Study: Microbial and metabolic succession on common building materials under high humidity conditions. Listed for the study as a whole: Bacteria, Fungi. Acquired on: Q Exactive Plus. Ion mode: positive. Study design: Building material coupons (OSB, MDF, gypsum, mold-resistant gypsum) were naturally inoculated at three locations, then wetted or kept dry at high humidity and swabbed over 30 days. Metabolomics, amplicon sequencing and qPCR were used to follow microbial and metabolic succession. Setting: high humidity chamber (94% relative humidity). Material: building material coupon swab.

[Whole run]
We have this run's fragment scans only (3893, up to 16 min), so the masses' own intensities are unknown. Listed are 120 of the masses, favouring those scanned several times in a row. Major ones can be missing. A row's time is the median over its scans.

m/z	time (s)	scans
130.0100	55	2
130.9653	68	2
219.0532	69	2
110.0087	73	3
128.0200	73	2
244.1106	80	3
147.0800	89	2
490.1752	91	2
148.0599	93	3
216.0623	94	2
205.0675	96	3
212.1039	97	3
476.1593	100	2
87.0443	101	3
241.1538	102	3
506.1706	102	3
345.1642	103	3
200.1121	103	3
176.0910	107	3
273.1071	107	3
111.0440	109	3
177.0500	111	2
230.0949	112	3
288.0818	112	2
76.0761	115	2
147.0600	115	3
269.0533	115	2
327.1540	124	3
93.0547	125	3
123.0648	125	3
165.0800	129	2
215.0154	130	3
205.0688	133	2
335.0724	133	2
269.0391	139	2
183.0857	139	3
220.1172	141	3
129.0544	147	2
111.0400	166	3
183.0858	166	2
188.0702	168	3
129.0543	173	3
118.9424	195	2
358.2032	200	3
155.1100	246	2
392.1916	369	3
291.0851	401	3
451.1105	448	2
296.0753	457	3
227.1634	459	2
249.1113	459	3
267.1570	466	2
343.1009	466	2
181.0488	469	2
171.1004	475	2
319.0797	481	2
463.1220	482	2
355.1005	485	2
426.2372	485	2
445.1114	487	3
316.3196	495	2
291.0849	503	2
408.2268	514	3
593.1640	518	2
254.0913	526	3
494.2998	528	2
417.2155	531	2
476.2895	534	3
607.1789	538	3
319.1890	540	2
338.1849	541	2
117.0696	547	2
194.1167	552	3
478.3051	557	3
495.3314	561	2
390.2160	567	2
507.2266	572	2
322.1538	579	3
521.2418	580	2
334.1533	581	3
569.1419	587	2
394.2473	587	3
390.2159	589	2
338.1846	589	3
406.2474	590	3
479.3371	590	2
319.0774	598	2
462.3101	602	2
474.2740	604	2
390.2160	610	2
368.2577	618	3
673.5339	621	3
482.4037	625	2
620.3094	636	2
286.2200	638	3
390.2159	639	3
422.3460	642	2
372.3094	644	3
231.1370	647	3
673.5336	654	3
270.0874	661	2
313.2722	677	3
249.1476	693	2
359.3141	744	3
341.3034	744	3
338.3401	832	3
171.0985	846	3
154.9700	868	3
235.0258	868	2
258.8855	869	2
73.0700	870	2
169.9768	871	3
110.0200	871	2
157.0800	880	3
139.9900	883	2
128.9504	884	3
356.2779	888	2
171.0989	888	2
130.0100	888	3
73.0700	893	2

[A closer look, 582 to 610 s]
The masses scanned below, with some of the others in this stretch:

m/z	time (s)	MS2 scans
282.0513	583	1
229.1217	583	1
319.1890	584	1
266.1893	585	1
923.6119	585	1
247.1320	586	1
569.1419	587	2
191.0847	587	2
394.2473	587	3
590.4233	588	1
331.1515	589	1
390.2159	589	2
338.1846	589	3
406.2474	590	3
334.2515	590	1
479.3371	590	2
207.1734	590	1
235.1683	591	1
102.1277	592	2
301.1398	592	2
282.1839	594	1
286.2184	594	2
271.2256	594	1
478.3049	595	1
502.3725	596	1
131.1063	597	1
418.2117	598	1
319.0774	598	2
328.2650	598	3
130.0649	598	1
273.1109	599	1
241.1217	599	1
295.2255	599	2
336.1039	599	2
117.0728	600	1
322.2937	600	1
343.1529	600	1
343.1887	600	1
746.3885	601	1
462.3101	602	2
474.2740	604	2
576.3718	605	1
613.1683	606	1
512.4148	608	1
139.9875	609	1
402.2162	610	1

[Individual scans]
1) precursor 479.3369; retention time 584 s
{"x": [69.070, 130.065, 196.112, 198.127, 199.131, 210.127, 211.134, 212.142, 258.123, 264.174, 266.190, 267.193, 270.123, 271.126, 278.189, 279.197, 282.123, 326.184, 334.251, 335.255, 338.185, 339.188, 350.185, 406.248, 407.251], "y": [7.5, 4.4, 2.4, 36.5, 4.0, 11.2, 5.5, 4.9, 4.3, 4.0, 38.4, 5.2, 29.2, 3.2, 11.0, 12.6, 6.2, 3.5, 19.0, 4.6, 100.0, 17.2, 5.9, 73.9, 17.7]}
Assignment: C29H43N4O2+; most likely C29H39N3O2 as [M+NH4]+. No structure assigned. (p = 0.94).
Annotated peaks:
- 69.070: C5H9+
- 130.065: C9H8N+
- 198.127: C14H16N+
- 210.127: C15H16N+
- 212.142: C15H18N+
- 258.123: C14H16N3O2+
- 266.190: C19H24N+
- 270.123: C15H16N3O2+
- 278.189: C20H24N+
- 279.197: C20H25N+•
- 282.123: C16H16N3O2+
- 334.251: C24H32N+
- 338.185: C20H24N3O2+
- 350.185: C21H24N3O2+
- 406.248: C25H32N3O2+ (loss of C4H11N)
Ranked candidates for C29H39N3O2 [M+NH4]+:
- echinulin, C=CC(C)(C)c1[nH]c2c(CC=C(C)C)cc(CC=C(C)C)cc2c1CC1N=C(O)C(C)N=C1O 0.16
- not listed 0.84

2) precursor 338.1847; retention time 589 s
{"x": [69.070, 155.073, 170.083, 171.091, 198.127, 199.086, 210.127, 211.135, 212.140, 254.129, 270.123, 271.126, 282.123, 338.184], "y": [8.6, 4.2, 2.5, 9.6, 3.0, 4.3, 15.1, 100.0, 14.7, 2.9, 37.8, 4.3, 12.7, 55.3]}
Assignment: Tentative composition C20H24N3O2+. (p = 0.82).
Annotated peaks:
- 69.070: C5H9+
- 171.091: C11H11N2+
- 199.086: C12H11N2O+
- 210.127: C15H16N+
- 211.135: C15H17N+•
- 270.123: C15H16N3O2+ (loss of C5H8)
- 282.123: C16H16N3O2+ (loss of C4H8)
- 338.184: precursor

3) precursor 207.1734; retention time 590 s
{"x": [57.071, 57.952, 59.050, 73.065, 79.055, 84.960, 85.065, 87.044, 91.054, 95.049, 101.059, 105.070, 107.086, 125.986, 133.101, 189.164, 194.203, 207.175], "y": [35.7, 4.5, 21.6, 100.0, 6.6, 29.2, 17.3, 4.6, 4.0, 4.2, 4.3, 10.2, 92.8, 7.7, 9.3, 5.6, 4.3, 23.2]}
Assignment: The ion is C14H23O+. (p = 1.00).
Annotated peaks:
- 57.071: C4H9+
- 59.050: C3H7O+
- 73.065: C4H9O+
- 79.055: C6H7+
- 85.065: C5H9O+
- 95.049: C6H7O+
- 105.070: C8H9+
- 107.086: C8H11+
- 133.101: C10H13+ (loss of C4H10O)
- 189.164: C14H21+ (loss of H2O)
- 207.175: precursor

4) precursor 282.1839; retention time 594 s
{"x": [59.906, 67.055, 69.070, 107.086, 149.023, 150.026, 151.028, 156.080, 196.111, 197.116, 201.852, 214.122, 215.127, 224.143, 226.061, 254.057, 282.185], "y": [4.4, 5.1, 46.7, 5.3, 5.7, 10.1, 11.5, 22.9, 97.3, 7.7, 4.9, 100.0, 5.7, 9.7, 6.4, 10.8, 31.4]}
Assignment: C19H24NO+; most likely C19H23NO as [M+H]+. No structure assigned. (p = 0.94).
Annotated peaks:
- 67.055: C5H7+
- 69.070: C5H9+
- 107.086: C8H11+
- 156.080: C11H10N+
- 196.111: C14H14N+ (loss of C5H10O)
- 214.122: C14H16NO+ (loss of C5H8)
- 224.143: C16H18N+ (loss of C3H6O)
- 282.185: precursor
Ranked candidates for C19H23NO [M+H]+:
- C=CC(C)(C)c1[nH]c2cc(CC=C(C)C)ccc2c1C=O 0.24
- C=CC(C)(C)c1[nH]c2ccc(CC=C(C)C)cc2c1C=O 0.22
- CC(C)=CCC(C)(C=C(C)C=O)c1ccc(C)c(C#N)c1 0.04
- not listed 0.50

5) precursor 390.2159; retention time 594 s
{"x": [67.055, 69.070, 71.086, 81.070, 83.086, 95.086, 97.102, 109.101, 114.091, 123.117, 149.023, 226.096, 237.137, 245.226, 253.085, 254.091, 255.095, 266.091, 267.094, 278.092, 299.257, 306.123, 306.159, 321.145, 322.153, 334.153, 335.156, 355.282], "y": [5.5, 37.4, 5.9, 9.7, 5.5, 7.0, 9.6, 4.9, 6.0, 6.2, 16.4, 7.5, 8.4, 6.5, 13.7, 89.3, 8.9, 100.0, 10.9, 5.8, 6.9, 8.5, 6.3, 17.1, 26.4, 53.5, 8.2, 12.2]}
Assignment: C24H28N3O2+; most likely C24H27N3O2 as [M+H]+. No structure assigned. (p = 0.99).
Annotated peaks:
- 67.055: C5H7+
- 69.070: C5H9+
- 71.086: C5H11+
- 81.070: C6H9+
- 83.086: C6H11+
- 95.086: C7H11+
- 97.102: C7H13+
- 109.101: C8H13+
- 114.091: C6H12NO+
- 123.117: C9H15+
- 226.096: C13H12N3O+
- 237.137: C16H17N2+
- 253.085: C14H11N3O2+•
- 254.091: C14H12N3O2+
- 266.091: C15H12N3O2+
- 278.092: C16H12N3O2+
- 306.123: C18H16N3O2+ (loss of C6H12)
- 306.159: C19H20N3O+ (loss of C5H8O)
- 322.153: C19H20N3O2+ (loss of C5H8)

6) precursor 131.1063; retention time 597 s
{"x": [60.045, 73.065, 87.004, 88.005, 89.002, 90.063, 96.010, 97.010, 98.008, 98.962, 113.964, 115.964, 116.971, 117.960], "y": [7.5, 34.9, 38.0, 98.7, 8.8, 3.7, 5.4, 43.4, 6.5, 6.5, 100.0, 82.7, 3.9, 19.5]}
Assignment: C7H15O2+; most likely C7H14O2 as [M+H]+. No structure assigned. Some main peaks are unassigned, so the spectrum may be mixed.

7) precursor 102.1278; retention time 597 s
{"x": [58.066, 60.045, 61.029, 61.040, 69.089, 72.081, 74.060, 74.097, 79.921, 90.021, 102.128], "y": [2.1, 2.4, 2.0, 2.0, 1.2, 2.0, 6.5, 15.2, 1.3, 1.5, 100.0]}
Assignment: [M+H]+ of C6H15N, probably Triethylamine, CCN(CC)CC. (p = 0.76). Class: Organonitrogen compounds. This scan alone may not settle the call.
Annotated peaks:
- 58.066: C3H8N+ (loss of C3H8)
- 72.081: C4H10N+ (loss of C2H6)
- 74.097: C4H12N+ (loss of C2H4)
- 102.128: precursor
Ranked candidates for C6H15N [M+H]+:
- Triethylamine, CCN(CC)CC 0.76
- not listed 0.24

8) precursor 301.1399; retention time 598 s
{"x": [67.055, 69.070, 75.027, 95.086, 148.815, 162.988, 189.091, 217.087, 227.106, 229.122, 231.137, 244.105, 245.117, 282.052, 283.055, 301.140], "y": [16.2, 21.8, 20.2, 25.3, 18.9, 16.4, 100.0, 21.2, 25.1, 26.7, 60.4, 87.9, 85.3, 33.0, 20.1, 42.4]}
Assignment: Tentative composition C16H22NaO4+. (p = 0.79).
Annotated peaks:
- 67.055: C5H7+
- 69.070: C5H9+
- 95.086: C7H11+
- 189.091: C12H13O2+
- 217.087: C13H13O3+
- 227.106: C15H15O2+
- 229.122: C15H17O2+
- 231.137: C15H19O2+ (loss of CH3NaO2)
- 245.117: C15H17O3+
- 301.140: precursor

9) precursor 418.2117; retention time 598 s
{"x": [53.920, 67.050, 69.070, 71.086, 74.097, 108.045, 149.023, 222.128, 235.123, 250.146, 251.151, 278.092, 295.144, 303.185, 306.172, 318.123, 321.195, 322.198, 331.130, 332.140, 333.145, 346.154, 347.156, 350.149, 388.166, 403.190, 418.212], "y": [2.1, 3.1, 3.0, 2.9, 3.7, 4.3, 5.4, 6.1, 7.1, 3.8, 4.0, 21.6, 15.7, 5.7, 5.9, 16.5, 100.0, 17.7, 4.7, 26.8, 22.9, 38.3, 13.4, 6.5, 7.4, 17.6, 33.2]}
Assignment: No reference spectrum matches. Candidate ion formulas, none certain: C25H28N3O3+ 0.23.

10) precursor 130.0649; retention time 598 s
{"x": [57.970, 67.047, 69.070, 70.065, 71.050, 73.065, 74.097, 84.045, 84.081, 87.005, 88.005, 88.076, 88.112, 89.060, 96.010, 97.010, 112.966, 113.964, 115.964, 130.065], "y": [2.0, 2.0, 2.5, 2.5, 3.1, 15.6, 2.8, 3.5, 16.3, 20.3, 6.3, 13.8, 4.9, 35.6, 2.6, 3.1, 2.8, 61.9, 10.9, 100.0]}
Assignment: Tentative composition C9H8N+. The call may need more than this one scan. Some main peaks are unassigned, so the spectrum may be mixed.

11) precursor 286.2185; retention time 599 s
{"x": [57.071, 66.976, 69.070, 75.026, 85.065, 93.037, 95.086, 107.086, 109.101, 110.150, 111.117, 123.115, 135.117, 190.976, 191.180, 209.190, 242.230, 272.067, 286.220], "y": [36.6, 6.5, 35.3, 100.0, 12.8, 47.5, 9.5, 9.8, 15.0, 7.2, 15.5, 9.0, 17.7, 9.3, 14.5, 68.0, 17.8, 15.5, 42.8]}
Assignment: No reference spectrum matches. Candidate ion formulas, none certain: C16H32NOS+ 0.88. If right, neutral C16H31NOS, [M+H]+. Assuming C16H32NOS+: fragments: 209.190 C14H25O+, 191.180 C14H23+, 135.117 C10H15+, 111.117 C8H15+, 109.101 C8H13+, 107.086 C8H11+, 95.086 C7H11+, 93.037 C3H9OS+, 85.065 C5H9O+, 75.026 C3H7S+, 69.070 C5H9+, 57.071 C4H9+.

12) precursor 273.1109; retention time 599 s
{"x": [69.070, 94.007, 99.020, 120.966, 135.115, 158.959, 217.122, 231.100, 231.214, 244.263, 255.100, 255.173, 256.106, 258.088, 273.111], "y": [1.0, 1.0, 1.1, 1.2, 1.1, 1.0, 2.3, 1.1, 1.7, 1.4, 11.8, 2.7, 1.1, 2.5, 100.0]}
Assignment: Tentative composition C16H17O4+. (p = 0.89).
Annotated peaks:
- 69.070: C5H9+
- 217.122: C14H17O2+ (loss of C2O2)
- 231.100: C14H15O3+ (loss of C2H2O)
- 255.100: C16H15O3+ (loss of H2O)
- 258.088: C15H14O4+•
- 273.111: precursor

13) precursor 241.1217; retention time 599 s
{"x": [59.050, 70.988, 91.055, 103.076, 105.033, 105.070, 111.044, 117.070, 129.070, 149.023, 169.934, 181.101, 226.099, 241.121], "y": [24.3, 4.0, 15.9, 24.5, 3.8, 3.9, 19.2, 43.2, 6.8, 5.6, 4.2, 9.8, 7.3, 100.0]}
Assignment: The ion is C16H17O2+. (p = 1.00).
Annotated peaks:
- 59.050: C3H7O+
- 91.055: C7H7+
- 103.076: C5H11O2+
- 105.033: C7H5O+
- 105.070: C8H9+
- 111.044: C6H7O2+
- 117.070: C9H9+
- 129.070: C10H9+
- 181.101: C14H13+ (loss of C2H4O2)
- 226.099: C15H14O2+•
- 241.121: precursor

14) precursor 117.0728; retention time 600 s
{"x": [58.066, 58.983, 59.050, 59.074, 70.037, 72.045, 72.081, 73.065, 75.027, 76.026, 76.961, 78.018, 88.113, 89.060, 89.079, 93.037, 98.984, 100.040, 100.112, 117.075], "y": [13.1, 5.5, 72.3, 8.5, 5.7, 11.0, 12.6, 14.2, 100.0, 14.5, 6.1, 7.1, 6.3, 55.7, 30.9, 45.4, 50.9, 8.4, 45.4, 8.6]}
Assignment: Tentative composition C6H13S+. This scan alone may not settle the call. Some main peaks are unassigned, so the spectrum may be mixed.

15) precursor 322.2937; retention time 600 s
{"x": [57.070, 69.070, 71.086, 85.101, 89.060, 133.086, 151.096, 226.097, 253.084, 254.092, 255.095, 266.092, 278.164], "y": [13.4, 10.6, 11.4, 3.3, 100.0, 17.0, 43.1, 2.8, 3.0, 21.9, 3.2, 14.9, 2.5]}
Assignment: Tentatively 2-[2-(2-undecoxyethoxy)ethoxy]ethanol, CCCCCCCCCCCOCCOCCOCCO or a related isomer (C17H36O4, [M+NH4]+). (p = 0.70). Class: Organooxygen compounds.
Annotated peaks:
- 57.070: C4H9+
- 69.070: C5H9+
- 71.086: C5H11+
- 151.096: C6H15O4+

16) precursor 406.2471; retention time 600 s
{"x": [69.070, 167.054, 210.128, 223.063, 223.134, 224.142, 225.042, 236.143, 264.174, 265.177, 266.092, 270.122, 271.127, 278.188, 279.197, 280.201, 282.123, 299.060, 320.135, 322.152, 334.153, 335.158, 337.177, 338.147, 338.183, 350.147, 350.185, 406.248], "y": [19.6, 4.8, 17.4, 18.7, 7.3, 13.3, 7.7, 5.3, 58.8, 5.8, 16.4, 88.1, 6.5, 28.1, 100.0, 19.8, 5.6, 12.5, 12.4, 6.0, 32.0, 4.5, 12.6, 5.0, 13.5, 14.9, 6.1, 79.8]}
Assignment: C25H32N3O2+; most likely C25H31N3O2 as [M+H]+. No structure assigned. (p = 0.97). Class: Carboxylic acids and derivatives.
Annotated peaks:
- 69.070: C5H9+
- 210.128: C15H16N+
- 223.063: C14H9NO2+•
- 224.142: C16H18N+
- 236.143: C17H18N+
- 264.174: C19H22N+
- 266.092: C15H12N3O2+
- 270.122: C15H16N3O2+
- 279.197: C20H25N+•
- 282.123: C16H16N3O2+
- 334.153: C20H20N3O2+ (loss of C5H12)
- 337.177: C20H23N3O2+•
- 350.185: C21H24N3O2+ (loss of C4H8)
- 406.248: precursor

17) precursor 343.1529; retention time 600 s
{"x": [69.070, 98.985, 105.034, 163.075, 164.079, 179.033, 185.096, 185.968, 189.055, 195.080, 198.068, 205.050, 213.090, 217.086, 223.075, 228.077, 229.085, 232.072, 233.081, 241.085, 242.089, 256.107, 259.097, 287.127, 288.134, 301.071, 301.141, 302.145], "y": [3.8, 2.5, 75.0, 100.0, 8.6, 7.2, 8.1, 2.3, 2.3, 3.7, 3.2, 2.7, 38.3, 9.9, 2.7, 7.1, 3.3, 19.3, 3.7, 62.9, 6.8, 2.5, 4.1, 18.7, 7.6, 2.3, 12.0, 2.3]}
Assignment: The ion is C20H23O5+. (p = 0.99).
Annotated peaks:
- 105.034: C7H5O+
- 163.075: C10H11O2+
- 179.033: C9H7O4+
- 185.096: C13H13O+
- 213.090: C14H13O2+
- 217.086: C13H13O3+
- 232.072: C13H12O4+•
- 241.085: C15H13O3+
- 259.097: C15H15O4+ (loss of C5H8O)
- 287.127: C17H19O4+ (loss of C3H4O)
- 301.141: C18H21O4+ (loss of C2H2O)

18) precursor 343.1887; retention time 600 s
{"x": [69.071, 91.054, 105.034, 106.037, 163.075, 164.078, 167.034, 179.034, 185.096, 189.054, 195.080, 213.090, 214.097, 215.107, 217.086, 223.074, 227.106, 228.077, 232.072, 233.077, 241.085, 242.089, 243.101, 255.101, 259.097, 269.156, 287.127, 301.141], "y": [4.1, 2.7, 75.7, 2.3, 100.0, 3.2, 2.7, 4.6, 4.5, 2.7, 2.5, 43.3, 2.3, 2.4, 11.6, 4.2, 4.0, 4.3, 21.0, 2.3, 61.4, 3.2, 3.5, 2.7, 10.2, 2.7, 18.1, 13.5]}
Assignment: The ion is C21H27O4+. (p = 0.95).
Annotated peaks:
- 69.071: C5H9+
- 105.034: C7H5O+
- 163.075: C10H11O2+
- 179.034: C9H7O4+
- 185.096: C13H13O+
- 213.090: C14H13O2+
- 217.086: C13H13O3+
- 227.106: C15H15O2+
- 232.072: C13H12O4+•
- 241.085: C15H13O3+
- 259.097: C15H15O4+ (loss of C6H12)
- 287.127: C17H19O4+ (loss of C4H8)
- 301.141: C18H21O4+ (loss of C3H6)

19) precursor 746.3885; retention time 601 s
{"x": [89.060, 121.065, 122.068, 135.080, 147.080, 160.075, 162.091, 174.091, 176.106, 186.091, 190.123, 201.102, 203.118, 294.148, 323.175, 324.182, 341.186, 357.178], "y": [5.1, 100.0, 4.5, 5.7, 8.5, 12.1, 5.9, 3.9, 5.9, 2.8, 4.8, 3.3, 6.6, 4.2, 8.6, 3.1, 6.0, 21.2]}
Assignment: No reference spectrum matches. No confident formula. By mass alone: 121.065 C8H9O+, 89.060 C4H9O2+.

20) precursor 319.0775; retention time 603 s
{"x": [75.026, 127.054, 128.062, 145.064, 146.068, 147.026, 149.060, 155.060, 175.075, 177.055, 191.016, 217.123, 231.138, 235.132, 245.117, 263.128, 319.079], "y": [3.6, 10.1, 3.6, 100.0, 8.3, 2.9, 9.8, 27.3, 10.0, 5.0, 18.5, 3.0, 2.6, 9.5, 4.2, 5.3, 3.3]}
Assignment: C20H15O2S+; most likely C20H14O2S as [M+H]+. No structure assigned. (p = 0.92).
Annotated peaks:
- 127.054: C10H7+
- 145.064: C10H9O+
- 149.060: C9H9O2+
- 191.016: C10H7O2S+
- 319.079: precursor
Ranked candidates for C20H14O2S [M+H]+:
- 2-naphthalen-2-ylsulfonylnaphthalene, O=S(=O)(c1ccc2ccccc2c1)c1ccc2ccccc2c1 0.18
- 1-naphthalen-1-ylsulfonylnaphthalene, O=S(=O)(c1cccc2ccccc12)c1cccc2ccccc12 0.15
- 2-naphthalen-1-ylsulfonylnaphthalene, O=S(=O)(c1ccc2ccccc2c1)c1cccc2ccccc12 0.10
- not listed 0.57

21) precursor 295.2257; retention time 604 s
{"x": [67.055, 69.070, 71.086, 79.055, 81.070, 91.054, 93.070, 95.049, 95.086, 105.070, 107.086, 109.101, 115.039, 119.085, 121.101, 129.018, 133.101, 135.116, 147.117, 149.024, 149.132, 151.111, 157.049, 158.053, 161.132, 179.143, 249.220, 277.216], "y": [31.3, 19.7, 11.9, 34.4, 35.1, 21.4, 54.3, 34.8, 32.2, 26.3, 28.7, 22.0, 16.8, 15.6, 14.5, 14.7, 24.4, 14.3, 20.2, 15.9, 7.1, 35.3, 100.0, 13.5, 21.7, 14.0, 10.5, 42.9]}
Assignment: C18H31O3+; most likely C18H30O3 as [M+H]+. No structure assigned. (p = 0.84). Class: Fatty Acyls.
Annotated peaks:
- 67.055: C5H7+
- 69.070: C5H9+
- 71.086: C5H11+
- 79.055: C6H7+
- 81.070: C6H9+
- 91.054: C7H7+
- 93.070: C7H9+
- 95.049: C6H7O+
- 95.086: C7H11+
- 105.070: C8H9+
- 107.086: C8H11+
- 109.101: C8H13+
- 115.039: C5H7O3+
- 119.085: C9H11+
- 121.101: C9H13+
- 133.101: C10H13+
- 135.116: C10H15+
- 147.117: C11H15+
- 149.132: C11H17+
- 151.111: C10H15O+
- 161.132: C12H17+
- 179.143: C12H19O+
- 249.220: C17H29O+ (loss of CH2O2)
- 277.216: C18H29O2+ (loss of H2O)

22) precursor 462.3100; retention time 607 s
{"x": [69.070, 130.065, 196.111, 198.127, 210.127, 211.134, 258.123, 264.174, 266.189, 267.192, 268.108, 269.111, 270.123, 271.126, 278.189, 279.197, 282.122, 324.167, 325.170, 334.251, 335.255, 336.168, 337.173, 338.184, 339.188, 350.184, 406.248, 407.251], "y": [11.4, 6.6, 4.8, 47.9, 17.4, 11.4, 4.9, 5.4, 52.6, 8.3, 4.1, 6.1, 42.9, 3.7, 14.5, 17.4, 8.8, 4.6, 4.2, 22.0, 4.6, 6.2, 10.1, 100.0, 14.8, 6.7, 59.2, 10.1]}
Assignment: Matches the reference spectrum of echinulin. Formula C29H39N3O2, ion [M+H]+, structure C(C=C(C)C)c1cc(CC=C(C)C)c2[nH]c(C(C)(C)C=C)c(CC3NC(=O)C(C)NC3=O)c2c1. Belongs to Organic acids and derivatives > Carboxylic acids and derivatives.
Annotated peaks:
- 130.065: C9H8N+ indolylmethyl (quinolinium)
- 196.111: C14H14N+
- 198.127: C14H16N+
- 210.127: C15H16N+
- 211.134: C15H17N+•
- 264.174: C19H22N+
- 266.189: C19H24N+
- 270.123: C15H16N3O2+
- 278.189: C20H24N+
- 279.197: C20H25N+•
- 282.122: C16H16N3O2+
- 334.251: C24H32N+
- 338.184: C20H24N3O2+
- 350.184: C21H24N3O2+
- 406.248: C25H32N3O2+ (loss of C4H8)

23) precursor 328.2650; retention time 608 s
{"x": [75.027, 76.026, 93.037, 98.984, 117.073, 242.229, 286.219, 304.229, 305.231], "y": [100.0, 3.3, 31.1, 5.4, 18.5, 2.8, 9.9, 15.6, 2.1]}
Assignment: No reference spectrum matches. Candidate ion formulas, none certain: C19H38NOS+ 0.27.

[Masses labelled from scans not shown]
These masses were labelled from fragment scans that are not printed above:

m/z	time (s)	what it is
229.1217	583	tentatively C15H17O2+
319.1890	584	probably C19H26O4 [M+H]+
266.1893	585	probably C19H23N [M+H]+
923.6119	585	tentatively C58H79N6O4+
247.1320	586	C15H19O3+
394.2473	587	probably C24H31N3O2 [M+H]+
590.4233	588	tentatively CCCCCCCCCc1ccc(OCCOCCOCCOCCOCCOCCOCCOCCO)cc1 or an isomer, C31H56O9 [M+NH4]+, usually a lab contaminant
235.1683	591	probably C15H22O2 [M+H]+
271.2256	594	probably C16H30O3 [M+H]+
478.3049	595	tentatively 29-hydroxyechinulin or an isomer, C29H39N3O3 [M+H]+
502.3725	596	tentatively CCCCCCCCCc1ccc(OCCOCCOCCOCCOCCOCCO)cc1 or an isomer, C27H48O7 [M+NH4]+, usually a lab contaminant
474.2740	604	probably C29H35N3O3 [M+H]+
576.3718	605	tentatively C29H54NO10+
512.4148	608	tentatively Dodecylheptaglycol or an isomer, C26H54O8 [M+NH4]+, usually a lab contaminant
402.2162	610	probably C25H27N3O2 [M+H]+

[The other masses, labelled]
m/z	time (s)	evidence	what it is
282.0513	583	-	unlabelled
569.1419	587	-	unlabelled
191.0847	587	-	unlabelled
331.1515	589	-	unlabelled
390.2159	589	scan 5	probably C24H27N3O2 [M+H]+
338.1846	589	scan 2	tentatively C20H24N3O2+
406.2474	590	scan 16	probably C25H31N3O2 [M+H]+
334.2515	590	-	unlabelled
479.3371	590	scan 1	probably C29H39N3O2 [M+NH4]+
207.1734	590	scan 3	C14H23O+
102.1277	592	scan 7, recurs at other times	likely Triethylamine, C6H15N [M+H]+, usually a lab contaminant (perhaps background, or a peak's tail)
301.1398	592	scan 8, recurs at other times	tentatively C16H22NaO4+ (perhaps background, or a peak's tail)
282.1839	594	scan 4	probably C19H23NO [M+H]+
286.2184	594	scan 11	unlabelled
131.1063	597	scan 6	probably C7H14O2 [M+H]+ (the spectrum may be mixed)
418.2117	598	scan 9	unlabelled
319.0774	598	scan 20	probably C20H14O2S [M+H]+
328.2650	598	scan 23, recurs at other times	unlabelled (perhaps background, or a peak's tail)
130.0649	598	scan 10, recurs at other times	tentatively C9H8N+ (the spectrum may be mixed) (perhaps background, or a peak's tail)
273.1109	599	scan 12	tentatively C16H17O4+
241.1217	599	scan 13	C16H17O2+
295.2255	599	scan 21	probably C18H30O3 [M+H]+
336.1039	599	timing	probably [M+NH4]+ of the molecule that gives 319.0774 (C20H14O2S)
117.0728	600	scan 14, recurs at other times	tentatively C6H13S+ (the spectrum may be mixed) (perhaps background, or a peak's tail)
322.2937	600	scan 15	tentatively 2-[2-(2-undecoxyethoxy)ethoxy]ethanol or an isomer, C17H36O4 [M+NH4]+, usually a lab contaminant
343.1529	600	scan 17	C20H23O5+
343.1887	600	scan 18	C21H27O4+
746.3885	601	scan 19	unlabelled
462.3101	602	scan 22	putatively echinulin, C29H39N3O2 [M+H]+
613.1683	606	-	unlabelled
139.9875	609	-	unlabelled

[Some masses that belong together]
- At 598 s, 2 masses probably come from one molecule, C20H14O2S: 319.0774 [M+H]+ and 336.1039 [M+NH4]+.